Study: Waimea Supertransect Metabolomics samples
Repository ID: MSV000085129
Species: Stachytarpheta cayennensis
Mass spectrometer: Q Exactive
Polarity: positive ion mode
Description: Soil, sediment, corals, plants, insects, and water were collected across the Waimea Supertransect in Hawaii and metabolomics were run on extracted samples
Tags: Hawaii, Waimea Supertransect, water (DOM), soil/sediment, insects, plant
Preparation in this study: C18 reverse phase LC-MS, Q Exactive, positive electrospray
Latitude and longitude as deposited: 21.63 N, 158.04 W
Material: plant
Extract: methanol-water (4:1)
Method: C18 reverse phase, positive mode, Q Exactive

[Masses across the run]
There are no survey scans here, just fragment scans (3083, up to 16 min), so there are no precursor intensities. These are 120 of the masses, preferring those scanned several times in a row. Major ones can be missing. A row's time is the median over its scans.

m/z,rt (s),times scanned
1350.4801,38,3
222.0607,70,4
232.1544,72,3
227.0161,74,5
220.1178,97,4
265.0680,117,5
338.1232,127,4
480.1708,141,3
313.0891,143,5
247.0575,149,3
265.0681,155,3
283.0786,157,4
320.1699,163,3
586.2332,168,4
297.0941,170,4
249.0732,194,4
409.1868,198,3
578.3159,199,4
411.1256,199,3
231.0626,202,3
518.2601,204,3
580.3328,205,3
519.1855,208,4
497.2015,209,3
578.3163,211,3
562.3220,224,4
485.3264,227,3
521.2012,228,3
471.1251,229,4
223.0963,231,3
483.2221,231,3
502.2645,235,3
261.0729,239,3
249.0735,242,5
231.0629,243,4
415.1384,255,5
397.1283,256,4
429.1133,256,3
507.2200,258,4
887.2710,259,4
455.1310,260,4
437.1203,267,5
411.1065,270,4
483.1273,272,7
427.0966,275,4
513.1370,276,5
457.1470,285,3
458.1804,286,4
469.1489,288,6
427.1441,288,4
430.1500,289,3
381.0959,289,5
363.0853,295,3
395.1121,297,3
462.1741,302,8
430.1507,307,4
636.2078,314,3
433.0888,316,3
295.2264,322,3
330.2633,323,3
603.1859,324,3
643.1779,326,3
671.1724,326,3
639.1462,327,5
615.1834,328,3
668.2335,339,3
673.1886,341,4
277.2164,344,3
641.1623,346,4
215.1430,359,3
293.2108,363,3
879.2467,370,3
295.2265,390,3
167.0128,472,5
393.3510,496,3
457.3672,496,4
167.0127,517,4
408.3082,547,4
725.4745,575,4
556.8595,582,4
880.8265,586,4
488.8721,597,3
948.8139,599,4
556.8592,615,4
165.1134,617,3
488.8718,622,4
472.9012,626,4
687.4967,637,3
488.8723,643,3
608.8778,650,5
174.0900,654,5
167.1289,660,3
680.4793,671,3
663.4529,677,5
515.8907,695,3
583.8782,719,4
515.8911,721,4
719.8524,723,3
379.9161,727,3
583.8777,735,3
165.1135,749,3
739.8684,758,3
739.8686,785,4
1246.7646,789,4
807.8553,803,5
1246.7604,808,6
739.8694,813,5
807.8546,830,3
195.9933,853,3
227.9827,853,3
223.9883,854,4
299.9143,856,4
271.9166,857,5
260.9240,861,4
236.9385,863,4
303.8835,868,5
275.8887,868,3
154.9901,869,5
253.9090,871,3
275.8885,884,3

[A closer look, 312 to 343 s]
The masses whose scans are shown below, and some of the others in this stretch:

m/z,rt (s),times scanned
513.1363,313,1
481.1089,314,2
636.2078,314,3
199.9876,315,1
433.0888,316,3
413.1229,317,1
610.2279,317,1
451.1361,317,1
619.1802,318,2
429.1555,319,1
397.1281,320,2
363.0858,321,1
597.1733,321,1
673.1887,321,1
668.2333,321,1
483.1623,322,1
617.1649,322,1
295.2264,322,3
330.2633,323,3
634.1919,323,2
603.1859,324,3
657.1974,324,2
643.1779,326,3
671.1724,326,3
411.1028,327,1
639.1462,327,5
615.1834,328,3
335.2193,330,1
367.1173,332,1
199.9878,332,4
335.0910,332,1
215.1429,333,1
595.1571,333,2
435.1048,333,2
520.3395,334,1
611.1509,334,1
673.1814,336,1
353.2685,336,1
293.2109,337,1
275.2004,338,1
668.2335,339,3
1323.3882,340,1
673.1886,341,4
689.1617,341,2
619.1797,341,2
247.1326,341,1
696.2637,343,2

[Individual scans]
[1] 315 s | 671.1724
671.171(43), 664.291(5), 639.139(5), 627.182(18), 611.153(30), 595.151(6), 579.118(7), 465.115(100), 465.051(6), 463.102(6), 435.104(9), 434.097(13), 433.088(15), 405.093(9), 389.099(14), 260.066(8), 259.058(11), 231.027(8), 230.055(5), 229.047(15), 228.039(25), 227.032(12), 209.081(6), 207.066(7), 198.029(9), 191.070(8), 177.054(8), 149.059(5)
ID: Best ion formula, uncertain: C34H32NaO13+. A better scan would help confirm this.
Peaks: 671.171 precursor | 611.153 C32H28NaO11+ (C2H4O2 lost) | 465.115 C23H22NaO9+ | 434.097 C22H19NaO8+• | 259.058 C12H12NaO5+ | 231.027 C10H8NaO5+ | 229.047 C11H10NaO4+ | 228.039 C11H9NaO4+• | 227.032 C11H8NaO4+ | 209.081 C11H13O4+ | 207.066 C11H11O4+ | 191.070 C11H11O3+ | 177.054 C10H9O3+ | 149.059 C9H9O2+

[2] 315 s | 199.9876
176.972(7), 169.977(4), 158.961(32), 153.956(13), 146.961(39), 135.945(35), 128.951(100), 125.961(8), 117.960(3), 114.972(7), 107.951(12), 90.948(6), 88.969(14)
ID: Reads as inorganic or metal-containing ion.

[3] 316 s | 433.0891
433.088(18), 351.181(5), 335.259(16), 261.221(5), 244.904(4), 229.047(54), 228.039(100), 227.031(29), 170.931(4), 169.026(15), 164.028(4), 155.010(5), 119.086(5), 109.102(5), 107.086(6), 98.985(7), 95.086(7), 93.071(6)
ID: Best ion formula, uncertain: C22H18NaO8+.
Peaks: 433.088 precursor | 229.047 C11H10NaO4+ | 228.039 C11H9NaO4+• | 227.031 C11H8NaO4+ | 169.026 C9H6NaO2+ | 119.086 C9H11+ | 107.086 C8H11+ | 95.086 C7H11+ | 93.071 C7H9+

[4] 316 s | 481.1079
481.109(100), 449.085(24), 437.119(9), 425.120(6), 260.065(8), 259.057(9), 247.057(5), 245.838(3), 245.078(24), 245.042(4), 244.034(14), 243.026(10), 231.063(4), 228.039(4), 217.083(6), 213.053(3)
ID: Best ion formula, uncertain: C23H22NaO10+. A better scan would help confirm this.
Peaks: 481.109 precursor | 449.085 C22H18NaO9+ (CH4O lost) | 245.078 C12H14NaO4+ | 245.042 C11H10NaO5+ | 244.034 C11H9NaO5+• | 231.063 C11H12NaO4+ | 228.039 C11H9NaO4+• | 217.083 C11H14NaO3+ | 213.053 C11H10NaO3+

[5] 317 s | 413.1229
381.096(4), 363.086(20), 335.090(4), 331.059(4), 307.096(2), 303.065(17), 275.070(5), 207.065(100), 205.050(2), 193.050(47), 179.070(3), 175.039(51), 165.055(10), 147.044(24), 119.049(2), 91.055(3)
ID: Best ion formula, uncertain: C22H21O8+.
Peaks: 363.086 C21H15O6+ | 303.065 C19H11O4+ | 275.070 C18H11O3+ (C4H10O5 lost) | 207.065 C11H11O4+ | 193.050 C10H9O4+ | 175.039 C10H7O3+ | 165.055 C9H9O3+ | 147.044 C9H7O2+

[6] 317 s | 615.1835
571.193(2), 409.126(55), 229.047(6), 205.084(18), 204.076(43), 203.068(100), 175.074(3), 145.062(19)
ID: Best ion formula, uncertain: C32H32NaO11+. A better scan would help confirm this.
Peaks: 409.126 C21H22NaO7+ | 229.047 C11H10NaO4+ | 205.084 C10H14NaO3+ | 204.076 C10H13NaO3+• | 203.068 C10H12NaO3+ | 145.062 C8H10NaO+

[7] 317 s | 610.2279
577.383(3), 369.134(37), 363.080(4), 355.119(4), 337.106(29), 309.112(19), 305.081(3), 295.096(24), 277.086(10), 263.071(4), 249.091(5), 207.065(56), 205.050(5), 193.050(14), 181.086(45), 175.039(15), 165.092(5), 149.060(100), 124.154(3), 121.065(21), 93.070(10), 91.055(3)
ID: Likely formula C32H32O11 ([M+NH4]+, ion C32H36NO11+).
Peaks: 369.134 C21H21O6+ | 309.112 C19H17O4+ | 295.096 C18H15O4+ | 277.086 C18H13O3+ | 263.071 C17H11O3+ | 249.091 C17H13O2+ | 207.065 C11H11O4+ | 205.050 C11H9O4+ | 193.050 C10H9O4+ | 181.086 C10H13O3+ | 175.039 C10H7O3+ | 165.092 C10H13O2+ | 149.060 C9H9O2+ | 121.065 C8H9O+ | 93.070 C7H9+

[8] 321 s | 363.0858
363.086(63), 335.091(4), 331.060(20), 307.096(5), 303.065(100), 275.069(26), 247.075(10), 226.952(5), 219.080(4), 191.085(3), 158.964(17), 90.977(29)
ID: Best ion formula, uncertain: C21H15O6+.
Peaks: 363.086 precursor | 335.091 C20H15O5+ (CO lost) | 331.060 C20H11O5+ (CH4O lost) | 307.096 C19H15O4+ (C2O2 lost) | 303.065 C19H11O4+ (C2H4O2 lost) | 247.075 C17H11O2+ (C4H4O4 lost)

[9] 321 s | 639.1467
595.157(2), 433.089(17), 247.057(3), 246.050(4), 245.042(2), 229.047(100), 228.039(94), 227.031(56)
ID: Tentative formulas, best first: C28H32O15P+ 0.45; C33H28NaO12+ 0.39; C30H32KO13+ 0.12.

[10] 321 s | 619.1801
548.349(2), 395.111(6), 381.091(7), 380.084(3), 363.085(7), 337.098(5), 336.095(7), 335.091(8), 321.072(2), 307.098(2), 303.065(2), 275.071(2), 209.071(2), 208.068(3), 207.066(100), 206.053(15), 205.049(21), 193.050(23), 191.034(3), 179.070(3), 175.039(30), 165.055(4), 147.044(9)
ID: Best ion formula, uncertain: C33H31O12+.
Peaks: 335.091 C20H15O5+ | 207.066 C11H11O4+ | 205.049 C11H9O4+ | 193.050 C10H9O4+ | 175.039 C10H7O3+ | 147.044 C9H7O2+

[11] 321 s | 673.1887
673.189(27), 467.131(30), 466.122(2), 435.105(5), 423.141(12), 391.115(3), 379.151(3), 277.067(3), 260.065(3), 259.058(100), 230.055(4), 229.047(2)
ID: Best ion formula, uncertain: C34H34NaO13+.
Peaks: 673.189 precursor | 467.131 C23H24NaO9+ | 435.105 C22H20NaO8+ | 423.141 C22H24NaO7+ | 259.058 C12H12NaO5+

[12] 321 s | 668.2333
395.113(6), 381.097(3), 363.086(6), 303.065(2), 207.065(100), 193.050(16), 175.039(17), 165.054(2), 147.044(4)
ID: Best ion formula, uncertain: C34H38NO13+.
Peaks: 395.113 C22H19O7+ | 363.086 C21H15O6+ | 207.065 C11H11O4+ | 193.050 C10H9O4+ | 175.039 C10H7O3+ | 147.044 C9H7O2+

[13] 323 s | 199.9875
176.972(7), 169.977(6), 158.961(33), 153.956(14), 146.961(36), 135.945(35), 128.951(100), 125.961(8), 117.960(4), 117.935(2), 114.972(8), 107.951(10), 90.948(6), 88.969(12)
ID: Reads as inorganic or metal-containing ion.

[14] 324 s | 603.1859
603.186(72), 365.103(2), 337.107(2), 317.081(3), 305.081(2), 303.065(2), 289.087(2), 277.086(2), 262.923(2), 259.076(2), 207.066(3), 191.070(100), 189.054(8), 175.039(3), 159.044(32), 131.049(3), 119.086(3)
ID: Tentative formulas, best first: C33H31O11+ 0.84. Top candidate: [M+H]+ of C33H30O11. If C33H31O11+: peaks explained: 191.070 C11H11O3+, 189.054 C11H9O3+, 159.044 C10H7O2+.

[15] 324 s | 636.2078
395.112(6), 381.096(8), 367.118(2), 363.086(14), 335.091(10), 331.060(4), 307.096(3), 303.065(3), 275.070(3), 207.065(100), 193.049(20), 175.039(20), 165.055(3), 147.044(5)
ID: Likely formula C33H30O12 ([M+NH4]+, ion C33H34NO12+).
Peaks: 395.112 C22H19O7+ | 363.086 C21H15O6+ | 335.091 C20H15O5+ | 207.065 C11H11O4+ | 193.049 C10H9O4+ | 175.039 C10H7O3+ | 147.044 C9H7O2+

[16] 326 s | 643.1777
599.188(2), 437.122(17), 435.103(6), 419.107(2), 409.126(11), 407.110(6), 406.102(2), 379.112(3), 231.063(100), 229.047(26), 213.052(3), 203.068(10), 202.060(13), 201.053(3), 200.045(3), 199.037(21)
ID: Likely formula C33H32O12 ([M+Na]+, ion C33H32NaO12+).
Peaks: 409.126 C21H22NaO7+ | 407.110 C21H20NaO7+ | 231.063 C11H12NaO4+ | 229.047 C11H10NaO4+ | 203.068 C10H12NaO3+ | 202.060 C10H11NaO3+• | 199.037 C10H8NaO3+

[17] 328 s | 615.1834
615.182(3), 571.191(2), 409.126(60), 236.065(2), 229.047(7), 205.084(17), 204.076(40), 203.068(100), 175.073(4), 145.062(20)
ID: Best ion formula, uncertain: C32H32NaO11+. A better scan would help confirm this.
Peaks: 615.182 precursor | 409.126 C21H22NaO7+ | 229.047 C11H10NaO4+ | 205.084 C10H14NaO3+ | 204.076 C10H13NaO3+• | 203.068 C10H12NaO3+ | 145.062 C8H10NaO+

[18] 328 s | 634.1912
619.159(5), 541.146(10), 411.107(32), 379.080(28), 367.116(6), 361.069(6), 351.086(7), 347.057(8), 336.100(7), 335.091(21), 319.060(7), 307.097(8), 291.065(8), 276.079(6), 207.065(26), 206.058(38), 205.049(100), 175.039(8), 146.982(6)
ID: Best ion formula, uncertain: C33H32NO12+.
Peaks: 411.107 C22H19O8+ | 351.086 C20H15O6+ | 335.091 C20H15O5+ | 319.060 C19H11O5+ | 307.097 C19H15O4+ | 291.065 C18H11O4+ | 207.065 C11H11O4+ | 206.058 C11H10O4+• | 205.049 C11H9O4+ | 175.039 C10H7O3+

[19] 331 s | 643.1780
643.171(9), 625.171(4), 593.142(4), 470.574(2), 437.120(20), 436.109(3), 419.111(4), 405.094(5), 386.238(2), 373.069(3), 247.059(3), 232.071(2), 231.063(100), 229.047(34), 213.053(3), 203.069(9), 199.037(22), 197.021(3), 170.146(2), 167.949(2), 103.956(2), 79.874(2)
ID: Likely formula C33H32O12 ([M+Na]+, ion C33H32NaO12+).
Peaks: 437.120 C22H22NaO8+ | 231.063 C11H12NaO4+ | 229.047 C11H10NaO4+ | 203.069 C10H12NaO3+ | 199.037 C10H8NaO3+

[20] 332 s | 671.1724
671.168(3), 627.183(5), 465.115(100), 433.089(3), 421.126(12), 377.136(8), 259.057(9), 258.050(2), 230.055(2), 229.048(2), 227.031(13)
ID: Likely formula C34H32O13 ([M+Na]+, ion C34H32NaO13+).
Peaks: 671.168 precursor | 627.183 C33H32NaO11+ (CO2 lost) | 465.115 C23H22NaO9+ | 421.126 C22H22NaO7+ | 377.136 C21H22NaO5+ | 259.057 C12H12NaO5+ | 227.031 C11H8NaO4+

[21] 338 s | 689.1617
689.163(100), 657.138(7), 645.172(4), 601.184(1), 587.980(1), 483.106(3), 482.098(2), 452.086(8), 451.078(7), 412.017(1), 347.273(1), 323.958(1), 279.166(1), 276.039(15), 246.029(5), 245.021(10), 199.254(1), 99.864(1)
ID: Precursor loses CH4O to 657.138, CO2 to 645.172.

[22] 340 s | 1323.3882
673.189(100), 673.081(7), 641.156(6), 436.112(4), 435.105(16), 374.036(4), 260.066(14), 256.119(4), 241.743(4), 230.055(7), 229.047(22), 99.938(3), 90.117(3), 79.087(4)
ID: Best ion formula, uncertain: C68H68NaO26+. Much of the strong signal is not assigned to this ion.

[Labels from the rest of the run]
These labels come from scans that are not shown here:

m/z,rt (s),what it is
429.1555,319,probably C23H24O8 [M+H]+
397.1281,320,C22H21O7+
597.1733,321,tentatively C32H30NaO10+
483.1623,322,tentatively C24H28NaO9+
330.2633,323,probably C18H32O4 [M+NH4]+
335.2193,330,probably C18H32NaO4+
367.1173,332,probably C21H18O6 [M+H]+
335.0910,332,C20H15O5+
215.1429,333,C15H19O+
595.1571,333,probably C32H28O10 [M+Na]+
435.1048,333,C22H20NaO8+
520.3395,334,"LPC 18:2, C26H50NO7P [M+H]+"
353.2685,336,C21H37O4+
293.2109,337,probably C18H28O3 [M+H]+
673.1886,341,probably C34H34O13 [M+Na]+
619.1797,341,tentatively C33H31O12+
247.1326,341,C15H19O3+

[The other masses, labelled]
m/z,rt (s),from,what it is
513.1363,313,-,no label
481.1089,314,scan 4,tentatively C23H22NaO10+
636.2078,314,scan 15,probably C33H30O12 [M+NH4]+
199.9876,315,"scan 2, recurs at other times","probably an inorganic or metal-containing ion (perhaps background, or a peak's tail)"
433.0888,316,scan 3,tentatively C22H18NaO8+
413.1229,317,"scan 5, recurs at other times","tentatively C22H21O8+ (perhaps background, or a peak's tail)"
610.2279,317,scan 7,probably C32H32O11 [M+NH4]+
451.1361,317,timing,probably [M+Na]+ of the molecule that gives 429.1555 (C23H24O8)
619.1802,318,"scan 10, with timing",probably [M+H]+ of the molecule that gives 636.2078 (C33H30O12)
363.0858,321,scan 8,tentatively C21H15O6+
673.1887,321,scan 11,tentatively C34H34NaO13+
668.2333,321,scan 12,tentatively C34H38NO13+
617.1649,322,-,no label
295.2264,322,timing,probably [M+H-H2O]+ of the molecule that gives 330.2633 (C18H32O4)
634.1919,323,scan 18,tentatively C33H32NO12+
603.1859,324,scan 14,no label
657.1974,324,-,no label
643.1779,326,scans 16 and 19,probably C33H32O12 [M+Na]+
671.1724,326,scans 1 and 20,probably C34H32O13 [M+Na]+
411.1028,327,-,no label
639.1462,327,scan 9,no label
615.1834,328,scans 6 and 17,tentatively C32H32NaO11+
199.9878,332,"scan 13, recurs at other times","probably an inorganic or metal-containing ion (perhaps background, or a peak's tail)"
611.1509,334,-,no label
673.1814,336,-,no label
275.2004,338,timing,probably [M+H-H2O]+ of the molecule that gives 293.2109 (C18H28O3)
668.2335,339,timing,probably [M+NH4]+ of the molecule that gives 673.1886 (C34H34O13)
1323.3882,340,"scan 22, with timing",probably [2M+Na]+ of the molecule that gives 673.1886 (C34H34O13)
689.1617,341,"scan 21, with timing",probably [M+K]+ of the molecule that gives 673.1886 (C34H34O13)
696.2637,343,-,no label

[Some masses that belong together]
- At 314 s, 2 masses probably come from one molecule, C33H30O12: 636.2078 [M+NH4]+ and 619.1802 [M+H]+.
- At 319 s, 2 masses probably come from one molecule, C23H24O8: 429.1555 [M+H]+ and 451.1361 [M+Na]+.
- At 323 s, 2 masses probably come from one molecule, C18H32O4: 330.2633 [M+NH4]+ and 295.2264 [M+H-H2O]+.
- At 337 s, 2 masses probably come from one molecule, C18H28O3: 293.2109 [M+H]+ and 275.2004 [M+H-H2O]+.
- At 341 s, 4 masses probably come from one molecule, C34H34O13: 673.1886 [M+Na]+, 668.2335 [M+NH4]+, 689.1617 [M+K]+ and 1323.3882 [2M+Na]+.